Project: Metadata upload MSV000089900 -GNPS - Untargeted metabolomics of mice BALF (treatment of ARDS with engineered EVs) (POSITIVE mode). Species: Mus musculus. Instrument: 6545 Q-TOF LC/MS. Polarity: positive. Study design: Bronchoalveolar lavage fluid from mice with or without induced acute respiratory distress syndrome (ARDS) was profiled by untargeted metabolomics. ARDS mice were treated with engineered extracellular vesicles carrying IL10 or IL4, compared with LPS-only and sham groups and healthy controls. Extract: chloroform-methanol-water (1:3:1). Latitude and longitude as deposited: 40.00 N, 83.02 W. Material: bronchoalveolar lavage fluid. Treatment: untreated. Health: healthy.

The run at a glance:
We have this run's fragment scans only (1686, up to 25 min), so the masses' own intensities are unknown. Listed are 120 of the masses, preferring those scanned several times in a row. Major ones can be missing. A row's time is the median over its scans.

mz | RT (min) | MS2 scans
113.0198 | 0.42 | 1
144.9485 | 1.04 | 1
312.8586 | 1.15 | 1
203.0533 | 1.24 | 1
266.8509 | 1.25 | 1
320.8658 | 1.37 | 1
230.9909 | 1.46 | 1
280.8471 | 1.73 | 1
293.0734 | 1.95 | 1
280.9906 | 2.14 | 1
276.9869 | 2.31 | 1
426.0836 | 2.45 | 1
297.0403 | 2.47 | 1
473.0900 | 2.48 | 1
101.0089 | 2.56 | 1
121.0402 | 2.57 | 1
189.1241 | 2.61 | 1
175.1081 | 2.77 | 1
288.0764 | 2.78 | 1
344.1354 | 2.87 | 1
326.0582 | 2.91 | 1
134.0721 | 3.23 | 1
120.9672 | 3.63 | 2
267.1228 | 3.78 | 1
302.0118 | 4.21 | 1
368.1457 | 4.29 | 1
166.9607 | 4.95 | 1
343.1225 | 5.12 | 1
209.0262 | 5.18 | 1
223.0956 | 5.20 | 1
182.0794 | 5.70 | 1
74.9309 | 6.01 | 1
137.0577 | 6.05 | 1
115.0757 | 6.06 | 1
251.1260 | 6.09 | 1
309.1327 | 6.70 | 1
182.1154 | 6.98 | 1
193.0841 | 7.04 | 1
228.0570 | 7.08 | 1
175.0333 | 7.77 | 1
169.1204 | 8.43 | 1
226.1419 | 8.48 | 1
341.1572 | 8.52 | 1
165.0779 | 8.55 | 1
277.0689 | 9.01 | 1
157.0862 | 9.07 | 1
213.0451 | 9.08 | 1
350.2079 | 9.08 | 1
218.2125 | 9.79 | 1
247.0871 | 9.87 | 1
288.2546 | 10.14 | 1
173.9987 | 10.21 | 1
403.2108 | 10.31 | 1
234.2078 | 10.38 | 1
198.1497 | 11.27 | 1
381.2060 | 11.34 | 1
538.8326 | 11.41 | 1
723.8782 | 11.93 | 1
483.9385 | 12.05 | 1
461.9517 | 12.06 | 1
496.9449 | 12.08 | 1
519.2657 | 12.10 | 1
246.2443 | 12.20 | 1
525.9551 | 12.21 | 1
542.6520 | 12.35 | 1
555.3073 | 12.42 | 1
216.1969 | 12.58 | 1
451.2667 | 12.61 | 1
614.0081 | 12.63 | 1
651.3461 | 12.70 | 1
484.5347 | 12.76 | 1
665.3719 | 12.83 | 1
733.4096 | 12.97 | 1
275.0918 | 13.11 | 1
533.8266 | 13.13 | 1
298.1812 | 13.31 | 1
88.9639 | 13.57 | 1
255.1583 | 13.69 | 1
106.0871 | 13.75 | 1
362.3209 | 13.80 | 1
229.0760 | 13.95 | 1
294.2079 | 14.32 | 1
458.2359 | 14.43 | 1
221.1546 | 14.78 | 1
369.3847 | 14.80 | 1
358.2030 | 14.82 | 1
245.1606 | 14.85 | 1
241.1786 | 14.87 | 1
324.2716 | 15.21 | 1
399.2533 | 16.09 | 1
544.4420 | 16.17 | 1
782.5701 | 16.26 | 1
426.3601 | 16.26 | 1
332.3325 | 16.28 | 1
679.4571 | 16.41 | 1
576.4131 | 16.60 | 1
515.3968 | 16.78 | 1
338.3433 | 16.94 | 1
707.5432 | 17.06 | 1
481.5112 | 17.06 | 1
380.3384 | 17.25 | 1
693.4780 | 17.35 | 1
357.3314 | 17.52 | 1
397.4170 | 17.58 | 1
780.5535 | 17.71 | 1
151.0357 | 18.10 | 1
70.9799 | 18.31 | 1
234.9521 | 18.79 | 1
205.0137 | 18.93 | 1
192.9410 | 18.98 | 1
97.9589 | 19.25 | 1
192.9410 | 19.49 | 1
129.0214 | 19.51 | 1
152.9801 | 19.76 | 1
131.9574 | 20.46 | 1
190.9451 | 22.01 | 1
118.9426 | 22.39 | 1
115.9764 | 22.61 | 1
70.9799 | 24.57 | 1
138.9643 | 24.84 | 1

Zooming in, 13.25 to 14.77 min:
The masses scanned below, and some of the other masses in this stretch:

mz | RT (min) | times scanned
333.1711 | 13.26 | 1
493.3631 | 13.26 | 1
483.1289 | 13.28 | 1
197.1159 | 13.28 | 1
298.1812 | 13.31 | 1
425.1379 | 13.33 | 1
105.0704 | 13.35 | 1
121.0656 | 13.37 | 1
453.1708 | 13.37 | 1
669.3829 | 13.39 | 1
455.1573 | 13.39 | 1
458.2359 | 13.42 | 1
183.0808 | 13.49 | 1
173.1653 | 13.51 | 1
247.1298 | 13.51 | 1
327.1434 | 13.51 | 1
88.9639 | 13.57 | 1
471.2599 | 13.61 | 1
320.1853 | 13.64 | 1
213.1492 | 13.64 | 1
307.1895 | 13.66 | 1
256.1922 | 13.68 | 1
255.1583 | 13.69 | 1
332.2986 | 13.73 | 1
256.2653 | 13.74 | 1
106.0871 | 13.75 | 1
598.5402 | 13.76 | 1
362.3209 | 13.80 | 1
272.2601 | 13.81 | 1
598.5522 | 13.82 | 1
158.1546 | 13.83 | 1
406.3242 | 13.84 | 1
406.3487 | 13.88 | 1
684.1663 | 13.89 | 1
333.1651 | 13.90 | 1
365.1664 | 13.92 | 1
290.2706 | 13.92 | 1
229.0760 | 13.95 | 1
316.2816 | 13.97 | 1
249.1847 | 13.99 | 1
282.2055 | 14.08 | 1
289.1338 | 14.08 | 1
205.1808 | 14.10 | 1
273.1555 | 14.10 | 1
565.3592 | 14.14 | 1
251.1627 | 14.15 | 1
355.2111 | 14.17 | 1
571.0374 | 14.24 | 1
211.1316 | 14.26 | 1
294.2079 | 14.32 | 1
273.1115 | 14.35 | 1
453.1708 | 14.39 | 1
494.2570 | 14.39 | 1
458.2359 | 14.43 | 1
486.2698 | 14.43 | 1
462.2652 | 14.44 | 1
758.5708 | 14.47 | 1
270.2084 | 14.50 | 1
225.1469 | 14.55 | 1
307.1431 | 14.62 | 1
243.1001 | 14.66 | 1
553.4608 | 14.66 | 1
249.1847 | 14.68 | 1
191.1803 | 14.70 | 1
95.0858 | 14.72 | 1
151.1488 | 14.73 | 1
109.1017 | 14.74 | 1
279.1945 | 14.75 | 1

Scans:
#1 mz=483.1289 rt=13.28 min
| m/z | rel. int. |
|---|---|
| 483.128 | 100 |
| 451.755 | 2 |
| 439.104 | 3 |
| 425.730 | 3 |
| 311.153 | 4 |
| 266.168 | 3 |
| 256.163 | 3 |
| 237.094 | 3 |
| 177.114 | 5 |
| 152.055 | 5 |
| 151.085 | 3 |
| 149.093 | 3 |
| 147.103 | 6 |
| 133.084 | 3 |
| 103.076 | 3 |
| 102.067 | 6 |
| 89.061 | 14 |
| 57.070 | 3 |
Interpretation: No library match. No confident formula.

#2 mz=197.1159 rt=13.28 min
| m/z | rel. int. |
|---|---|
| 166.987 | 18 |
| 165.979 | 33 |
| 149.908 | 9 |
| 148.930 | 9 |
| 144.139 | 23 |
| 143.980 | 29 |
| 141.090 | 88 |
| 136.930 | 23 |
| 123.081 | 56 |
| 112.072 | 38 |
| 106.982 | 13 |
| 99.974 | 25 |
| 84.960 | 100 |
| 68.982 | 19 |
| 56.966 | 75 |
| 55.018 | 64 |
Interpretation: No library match. No confident formula.

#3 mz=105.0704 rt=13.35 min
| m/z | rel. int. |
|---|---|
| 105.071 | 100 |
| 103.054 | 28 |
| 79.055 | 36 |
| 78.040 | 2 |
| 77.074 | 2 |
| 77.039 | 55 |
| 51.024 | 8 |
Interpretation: Composition C8H9+; not identified further.
Fragment ions: 77.039 = C6H5+ loss of C2H4; 79.055 = C6H7+ loss of C2H2; 105.071 = C8H9+ precursor

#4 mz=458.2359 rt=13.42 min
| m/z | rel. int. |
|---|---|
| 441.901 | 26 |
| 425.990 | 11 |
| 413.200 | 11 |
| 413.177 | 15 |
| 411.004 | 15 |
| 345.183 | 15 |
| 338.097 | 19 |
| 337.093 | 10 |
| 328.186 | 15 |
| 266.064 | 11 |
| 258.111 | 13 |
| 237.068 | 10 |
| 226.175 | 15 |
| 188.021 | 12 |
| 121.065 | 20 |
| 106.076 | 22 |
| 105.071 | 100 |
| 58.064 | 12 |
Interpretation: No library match. No confident formula. Precursor loses C2H7N to 413.177.

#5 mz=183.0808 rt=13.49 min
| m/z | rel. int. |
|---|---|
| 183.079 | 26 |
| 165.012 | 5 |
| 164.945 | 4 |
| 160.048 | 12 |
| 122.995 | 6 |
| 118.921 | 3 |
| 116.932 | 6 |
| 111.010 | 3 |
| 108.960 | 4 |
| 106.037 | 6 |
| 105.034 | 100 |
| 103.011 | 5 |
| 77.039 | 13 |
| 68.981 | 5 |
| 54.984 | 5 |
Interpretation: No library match. Formula candidates: C13H11O+, score 0.55. Assuming C13H11O+: assigned ions: 105.034 C7H5O+, 77.039 C6H5+. Precursor loses C6H6 to 105.034.

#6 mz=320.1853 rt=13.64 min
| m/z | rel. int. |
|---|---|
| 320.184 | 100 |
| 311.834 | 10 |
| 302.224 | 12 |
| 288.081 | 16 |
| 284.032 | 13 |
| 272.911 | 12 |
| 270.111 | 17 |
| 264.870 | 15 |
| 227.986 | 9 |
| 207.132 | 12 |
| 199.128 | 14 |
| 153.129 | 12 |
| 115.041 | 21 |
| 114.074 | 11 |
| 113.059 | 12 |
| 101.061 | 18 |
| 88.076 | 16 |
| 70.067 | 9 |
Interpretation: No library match. No confident formula.

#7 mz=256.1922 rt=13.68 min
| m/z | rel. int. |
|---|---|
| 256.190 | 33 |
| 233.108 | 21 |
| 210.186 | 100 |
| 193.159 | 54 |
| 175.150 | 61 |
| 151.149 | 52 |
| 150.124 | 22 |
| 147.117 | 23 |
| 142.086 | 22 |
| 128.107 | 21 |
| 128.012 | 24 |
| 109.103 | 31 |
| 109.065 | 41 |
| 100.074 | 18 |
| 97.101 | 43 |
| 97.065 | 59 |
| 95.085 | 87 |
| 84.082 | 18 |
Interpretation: Composition C14H26NO3+; not identified further.
Fragment ions: 84.082 = C5H10N+ loss of C9H16O3; 95.085 = C7H11+ loss of C7H15NO3; 97.065 = C6H9O+ loss of C8H17NO2; 97.101 = C7H13+ loss of C7H13NO3; 109.065 = C7H9O+ loss of C7H17NO2; 128.107 = C7H14NO+ loss of C7H12O2; 142.086 = C7H12NO2+ loss of C7H14O; 147.117 = C11H15+; 151.149 = C11H19+ loss of C3H7NO3; 193.159 = C13H21O+ loss of CH5NO2; 210.186 = C13H24NO+ loss of CH2O2; 256.190 = C14H26NO3+ precursor

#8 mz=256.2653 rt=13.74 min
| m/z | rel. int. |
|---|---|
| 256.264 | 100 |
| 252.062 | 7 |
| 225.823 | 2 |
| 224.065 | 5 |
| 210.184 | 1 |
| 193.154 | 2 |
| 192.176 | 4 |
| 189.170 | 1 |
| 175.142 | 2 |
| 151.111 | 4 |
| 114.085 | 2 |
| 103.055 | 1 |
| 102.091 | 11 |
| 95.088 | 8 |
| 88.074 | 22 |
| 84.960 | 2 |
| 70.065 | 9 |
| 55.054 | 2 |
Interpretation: Composition C16H34NO+; not identified further. A better scan would help confirm this.

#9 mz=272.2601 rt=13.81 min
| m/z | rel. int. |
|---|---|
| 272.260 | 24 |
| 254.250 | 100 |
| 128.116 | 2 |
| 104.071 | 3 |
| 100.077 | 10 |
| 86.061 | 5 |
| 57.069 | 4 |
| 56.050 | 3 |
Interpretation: Composition C16H34NO2+; not identified further. A better scan would help confirm this.

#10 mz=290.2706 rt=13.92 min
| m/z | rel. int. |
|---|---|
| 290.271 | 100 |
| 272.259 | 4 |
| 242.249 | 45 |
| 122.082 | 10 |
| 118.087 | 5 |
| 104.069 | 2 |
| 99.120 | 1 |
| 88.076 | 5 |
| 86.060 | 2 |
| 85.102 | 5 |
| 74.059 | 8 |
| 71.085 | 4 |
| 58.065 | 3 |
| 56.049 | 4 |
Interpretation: Ion C16H36NO3+, likely [M+H]+ of C16H35NO3; structure open. Likely class: Organonitrogen compounds.
Fragment ions: 56.049 = C3H6N+; 58.065 = C3H8N+; 74.059 = C3H8NO+; 85.102 = C6H13+; 86.060 = C4H8NO+; 88.076 = C4H10NO+; 118.087 = C5H12NO2+ loss of C11H24O; 122.082 = C4H12NO3+ loss of C12H24; 242.249 = C15H32NO+ loss of CH4O2; 272.259 = C16H34NO2+ loss of H2O; 290.271 = C16H36NO3+ precursor
Structure candidates for C16H35NO3 [M+H]+, most likely first: N,N-bis(2-hydroxyethyl)dodecan-1-amine oxide, CCCCCCCCCCCC[N+]([O-])(CCO)CCO: 0.49; not listed: 0.51

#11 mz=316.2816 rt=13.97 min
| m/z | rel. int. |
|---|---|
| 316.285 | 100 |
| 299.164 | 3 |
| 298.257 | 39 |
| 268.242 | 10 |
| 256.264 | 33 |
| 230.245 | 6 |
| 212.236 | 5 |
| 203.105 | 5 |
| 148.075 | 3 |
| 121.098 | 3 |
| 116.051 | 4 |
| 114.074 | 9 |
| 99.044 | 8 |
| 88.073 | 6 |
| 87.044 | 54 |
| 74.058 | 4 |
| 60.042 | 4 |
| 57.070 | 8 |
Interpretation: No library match. No confident formula.

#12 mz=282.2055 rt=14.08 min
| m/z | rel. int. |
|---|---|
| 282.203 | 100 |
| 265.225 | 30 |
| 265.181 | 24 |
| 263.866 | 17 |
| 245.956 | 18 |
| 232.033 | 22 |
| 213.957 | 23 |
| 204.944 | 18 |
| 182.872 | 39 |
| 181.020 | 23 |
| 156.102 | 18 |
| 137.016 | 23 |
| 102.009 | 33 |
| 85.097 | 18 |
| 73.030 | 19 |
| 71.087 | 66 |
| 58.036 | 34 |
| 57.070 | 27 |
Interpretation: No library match. No confident formula.

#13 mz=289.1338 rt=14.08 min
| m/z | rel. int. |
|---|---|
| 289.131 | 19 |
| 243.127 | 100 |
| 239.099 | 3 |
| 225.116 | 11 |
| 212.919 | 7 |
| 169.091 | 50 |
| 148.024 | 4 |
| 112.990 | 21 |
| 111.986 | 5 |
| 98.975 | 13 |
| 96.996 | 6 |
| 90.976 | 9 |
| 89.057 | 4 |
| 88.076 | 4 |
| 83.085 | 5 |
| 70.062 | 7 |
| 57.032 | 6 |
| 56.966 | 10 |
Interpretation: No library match. No confident formula. Precursor loses CH2O2 to 243.127, CH2O2 + H2O to 225.116.

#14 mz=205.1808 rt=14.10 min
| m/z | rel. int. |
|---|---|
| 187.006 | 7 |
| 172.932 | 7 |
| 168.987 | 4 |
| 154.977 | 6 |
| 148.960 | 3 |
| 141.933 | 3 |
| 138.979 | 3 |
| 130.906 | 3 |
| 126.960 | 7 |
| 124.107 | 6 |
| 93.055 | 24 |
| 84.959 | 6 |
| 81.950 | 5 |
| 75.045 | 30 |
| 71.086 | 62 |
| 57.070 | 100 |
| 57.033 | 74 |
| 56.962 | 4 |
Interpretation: Probably MG O-8:0, C11H24O3, as [M+H]+.
Fragment ions: 57.033 = C3H5O+; 57.070 = C4H9+ loss of C7H16O3; 71.086 = C5H11+ loss of C6H14O3; 75.045 = C3H7O2+ loss of C8H18O; 93.055 = C3H9O3+ loss of C8H16

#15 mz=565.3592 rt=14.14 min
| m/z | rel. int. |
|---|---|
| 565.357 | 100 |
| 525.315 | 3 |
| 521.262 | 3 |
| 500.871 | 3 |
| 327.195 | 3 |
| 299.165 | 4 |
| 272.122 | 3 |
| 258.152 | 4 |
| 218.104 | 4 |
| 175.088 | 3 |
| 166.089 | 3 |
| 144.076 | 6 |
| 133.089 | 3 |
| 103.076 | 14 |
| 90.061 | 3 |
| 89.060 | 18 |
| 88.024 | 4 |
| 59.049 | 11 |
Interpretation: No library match. No confident formula.

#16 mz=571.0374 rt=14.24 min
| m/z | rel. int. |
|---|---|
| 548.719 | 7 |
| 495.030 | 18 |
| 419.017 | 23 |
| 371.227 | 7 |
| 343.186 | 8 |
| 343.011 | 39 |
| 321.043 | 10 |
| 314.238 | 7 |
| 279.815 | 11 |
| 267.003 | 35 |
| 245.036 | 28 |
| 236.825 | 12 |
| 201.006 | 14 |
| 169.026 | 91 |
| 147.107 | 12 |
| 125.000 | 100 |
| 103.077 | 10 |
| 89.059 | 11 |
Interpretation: Ion C16H33Cl4O9P2+, likely [M+H]+ of C16H32Cl4O9P2; structure open. Likely class: Organic phosphoric acids and derivatives.
Structure candidates for C16H32Cl4O9P2 [M+H]+, most likely first: CC(Cl)COP(=O)(OCCOCCOP(=O)(OCC(C)Cl)OCC(C)Cl)OCC(C)Cl: 0.22; CC(CCl)OP(=O)(OCCOCCOP(=O)(OC(C)CCl)OC(C)CCl)OC(C)CCl: 0.19; O=P(OCCCCl)(OCCCCl)OCCOCCOP(=O)(OCCCCl)OCCCCl: 0.04; not listed: 0.55

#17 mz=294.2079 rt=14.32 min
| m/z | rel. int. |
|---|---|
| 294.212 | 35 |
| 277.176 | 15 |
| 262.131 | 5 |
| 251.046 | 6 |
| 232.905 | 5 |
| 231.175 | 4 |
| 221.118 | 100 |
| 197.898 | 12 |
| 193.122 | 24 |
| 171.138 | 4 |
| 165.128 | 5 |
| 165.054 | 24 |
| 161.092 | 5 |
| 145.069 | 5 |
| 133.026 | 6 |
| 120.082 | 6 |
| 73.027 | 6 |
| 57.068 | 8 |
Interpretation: Composition C17H28NO3+; not identified further.
Fragment ions: 120.082 = C8H10N+ loss of C9H18O3; 165.054 = C9H9O3+ loss of C8H19N; 165.128 = C11H17O+ loss of C6H11NO2; 171.138 = C10H19O2+ loss of C7H9NO; 193.122 = C12H17O2+ loss of C5H11NO; 221.118 = C13H17O3+ loss of C4H11N; 231.175 = C16H23O+ loss of CH5NO2

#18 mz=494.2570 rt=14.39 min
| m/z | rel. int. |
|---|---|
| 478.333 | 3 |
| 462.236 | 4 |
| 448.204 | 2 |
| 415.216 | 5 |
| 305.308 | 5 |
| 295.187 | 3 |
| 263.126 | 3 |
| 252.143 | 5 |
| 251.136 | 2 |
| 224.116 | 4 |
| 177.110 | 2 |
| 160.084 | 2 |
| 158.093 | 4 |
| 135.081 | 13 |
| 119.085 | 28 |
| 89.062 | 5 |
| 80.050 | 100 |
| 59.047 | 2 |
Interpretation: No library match. No confident formula.

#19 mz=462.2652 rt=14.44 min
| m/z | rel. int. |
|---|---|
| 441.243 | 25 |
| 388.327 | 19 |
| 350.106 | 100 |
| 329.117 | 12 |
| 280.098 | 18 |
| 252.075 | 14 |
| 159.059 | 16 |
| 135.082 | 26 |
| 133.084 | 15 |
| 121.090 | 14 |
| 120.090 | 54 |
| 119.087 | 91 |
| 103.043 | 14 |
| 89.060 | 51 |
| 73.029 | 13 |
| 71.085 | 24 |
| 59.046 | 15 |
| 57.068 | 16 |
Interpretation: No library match. No confident formula.

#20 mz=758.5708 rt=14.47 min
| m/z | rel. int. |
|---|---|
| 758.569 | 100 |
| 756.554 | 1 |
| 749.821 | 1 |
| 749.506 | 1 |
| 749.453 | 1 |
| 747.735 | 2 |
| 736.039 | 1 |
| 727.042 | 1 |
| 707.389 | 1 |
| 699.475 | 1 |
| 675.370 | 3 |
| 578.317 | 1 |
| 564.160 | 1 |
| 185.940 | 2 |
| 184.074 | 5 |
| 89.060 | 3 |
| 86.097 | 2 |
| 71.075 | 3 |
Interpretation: Fragments are those of a phosphatidylcholine. Mass fits PC 34:2, C42H80NO8P, as [M+H]+.
Fragment ions: 86.097 = C5H12N+; 184.074 = C5H15NO4P+; 758.569 = C42H81NO8P+ precursor

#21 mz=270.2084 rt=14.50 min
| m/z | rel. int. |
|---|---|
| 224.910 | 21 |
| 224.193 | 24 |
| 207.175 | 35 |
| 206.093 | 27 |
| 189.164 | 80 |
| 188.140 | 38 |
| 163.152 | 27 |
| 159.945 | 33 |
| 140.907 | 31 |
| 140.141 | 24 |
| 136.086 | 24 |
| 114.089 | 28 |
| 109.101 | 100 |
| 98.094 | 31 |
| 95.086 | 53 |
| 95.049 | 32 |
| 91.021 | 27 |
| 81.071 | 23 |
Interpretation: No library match. Formula candidates: C15H28NO3+, score 0.24.

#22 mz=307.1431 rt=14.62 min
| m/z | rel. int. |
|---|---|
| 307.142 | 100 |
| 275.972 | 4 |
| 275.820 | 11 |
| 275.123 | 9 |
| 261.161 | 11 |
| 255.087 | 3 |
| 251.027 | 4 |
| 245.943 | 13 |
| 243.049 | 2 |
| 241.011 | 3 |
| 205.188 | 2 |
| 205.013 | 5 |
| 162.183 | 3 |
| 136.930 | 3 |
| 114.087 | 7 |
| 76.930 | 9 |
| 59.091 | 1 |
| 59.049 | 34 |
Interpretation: Composition C17H20N2NaO2+; not identified further. This ion alone may not settle the call.

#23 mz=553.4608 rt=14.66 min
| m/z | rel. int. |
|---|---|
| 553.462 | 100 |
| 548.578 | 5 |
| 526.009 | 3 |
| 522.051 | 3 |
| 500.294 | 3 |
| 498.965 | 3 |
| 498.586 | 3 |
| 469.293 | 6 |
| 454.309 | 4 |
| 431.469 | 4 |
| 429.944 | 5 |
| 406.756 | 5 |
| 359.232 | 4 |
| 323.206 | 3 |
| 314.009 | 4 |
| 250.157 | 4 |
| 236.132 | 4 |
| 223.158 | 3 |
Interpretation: Ion formula probably C35H62NaO3+. This ion alone may not settle the call.

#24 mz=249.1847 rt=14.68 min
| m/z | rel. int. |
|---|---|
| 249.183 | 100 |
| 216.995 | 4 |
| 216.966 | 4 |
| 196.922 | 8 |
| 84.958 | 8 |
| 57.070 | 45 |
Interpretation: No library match. Formula candidates: C16H25O2+, score 0.17.

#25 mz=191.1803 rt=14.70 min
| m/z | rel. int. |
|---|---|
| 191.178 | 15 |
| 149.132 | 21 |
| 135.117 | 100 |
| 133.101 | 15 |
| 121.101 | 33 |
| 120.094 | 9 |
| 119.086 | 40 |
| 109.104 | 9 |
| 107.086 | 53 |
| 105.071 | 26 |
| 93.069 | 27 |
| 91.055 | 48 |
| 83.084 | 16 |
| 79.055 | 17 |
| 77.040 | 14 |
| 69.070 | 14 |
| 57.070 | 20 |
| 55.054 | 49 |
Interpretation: Composition C14H23+; not identified further.
Fragment ions: 55.054 = C4H7+ loss of C10H16; 57.070 = C4H9+ loss of C10H14; 69.070 = C5H9+ loss of C9H14; 77.040 = C6H5+ loss of C8H18; 79.055 = C6H7+ loss of C8H16; 91.055 = C7H7+ loss of C7H16; 93.069 = C7H9+ loss of C7H14; 107.086 = C8H11+ loss of C6H12; 119.086 = C9H11+ loss of C5H12; 121.101 = C9H13+ loss of C5H10; 133.101 = C10H13+ loss of C4H10; 135.117 = C10H15+ loss of C4H8; 149.132 = C11H17+ loss of C3H6; 191.178 = C14H23+ precursor

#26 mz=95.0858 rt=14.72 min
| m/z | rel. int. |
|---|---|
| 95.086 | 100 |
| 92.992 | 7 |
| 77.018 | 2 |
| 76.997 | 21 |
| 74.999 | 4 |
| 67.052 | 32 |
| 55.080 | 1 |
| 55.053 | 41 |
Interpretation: Ion formula probably C7H11+.

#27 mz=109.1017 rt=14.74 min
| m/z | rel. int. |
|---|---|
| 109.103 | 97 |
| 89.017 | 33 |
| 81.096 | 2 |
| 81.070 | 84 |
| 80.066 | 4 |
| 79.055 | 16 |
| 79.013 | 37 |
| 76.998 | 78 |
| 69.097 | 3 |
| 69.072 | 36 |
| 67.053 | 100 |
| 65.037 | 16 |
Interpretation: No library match. No confident formula. Precursor loses C2H4 to 81.070.

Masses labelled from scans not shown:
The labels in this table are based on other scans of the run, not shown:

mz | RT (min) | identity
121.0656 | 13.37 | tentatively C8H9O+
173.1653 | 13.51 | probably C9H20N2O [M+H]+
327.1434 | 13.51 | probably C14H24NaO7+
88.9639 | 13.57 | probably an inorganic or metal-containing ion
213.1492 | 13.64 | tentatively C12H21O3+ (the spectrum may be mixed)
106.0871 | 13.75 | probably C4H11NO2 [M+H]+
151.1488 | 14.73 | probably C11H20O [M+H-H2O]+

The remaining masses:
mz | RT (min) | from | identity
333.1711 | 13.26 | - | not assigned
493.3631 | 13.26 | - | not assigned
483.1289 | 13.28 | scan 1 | not assigned
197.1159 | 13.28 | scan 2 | not assigned
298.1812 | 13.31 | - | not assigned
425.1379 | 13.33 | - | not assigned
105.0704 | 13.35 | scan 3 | C8H9+
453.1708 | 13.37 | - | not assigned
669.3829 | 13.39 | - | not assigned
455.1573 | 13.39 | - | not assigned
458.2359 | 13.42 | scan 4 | not assigned
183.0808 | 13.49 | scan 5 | not assigned
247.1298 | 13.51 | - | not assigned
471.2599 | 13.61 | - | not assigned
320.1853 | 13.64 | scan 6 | not assigned
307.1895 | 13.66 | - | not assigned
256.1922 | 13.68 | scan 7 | C14H26NO3+
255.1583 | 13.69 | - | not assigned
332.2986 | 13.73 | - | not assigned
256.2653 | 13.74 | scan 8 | probably C16H34NO+
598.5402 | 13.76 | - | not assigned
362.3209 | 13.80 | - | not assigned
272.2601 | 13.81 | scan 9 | probably C16H34NO2+
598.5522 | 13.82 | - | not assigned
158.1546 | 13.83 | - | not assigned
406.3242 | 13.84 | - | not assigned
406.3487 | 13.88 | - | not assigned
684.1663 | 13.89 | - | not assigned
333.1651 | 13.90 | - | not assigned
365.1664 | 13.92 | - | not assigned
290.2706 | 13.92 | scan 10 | probably C16H35NO3 [M+H]+
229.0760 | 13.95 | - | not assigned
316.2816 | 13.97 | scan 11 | not assigned
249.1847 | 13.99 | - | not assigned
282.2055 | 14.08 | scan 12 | not assigned
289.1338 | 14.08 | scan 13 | not assigned
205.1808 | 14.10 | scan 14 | likely MG O-8:0, C11H24O3 [M+H]+
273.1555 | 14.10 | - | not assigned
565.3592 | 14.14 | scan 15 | not assigned
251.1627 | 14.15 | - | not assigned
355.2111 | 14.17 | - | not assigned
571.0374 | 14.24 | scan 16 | probably C16H32Cl4O9P2 [M+H]+
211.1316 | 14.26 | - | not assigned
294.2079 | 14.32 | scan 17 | C17H28NO3+
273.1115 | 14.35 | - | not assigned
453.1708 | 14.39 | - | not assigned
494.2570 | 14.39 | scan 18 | not assigned
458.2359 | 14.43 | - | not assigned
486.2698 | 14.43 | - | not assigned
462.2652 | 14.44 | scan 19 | not assigned
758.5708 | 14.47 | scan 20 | PC 34:2, C42H80NO8P [M+H]+
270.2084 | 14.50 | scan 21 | not assigned
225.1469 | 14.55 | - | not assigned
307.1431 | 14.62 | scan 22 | probably C17H20N2NaO2+
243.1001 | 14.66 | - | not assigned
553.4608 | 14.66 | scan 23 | tentatively C35H62NaO3+
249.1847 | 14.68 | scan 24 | not assigned
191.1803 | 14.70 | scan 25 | C14H23+
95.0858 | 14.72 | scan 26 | tentatively C7H11+
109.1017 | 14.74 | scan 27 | not assigned
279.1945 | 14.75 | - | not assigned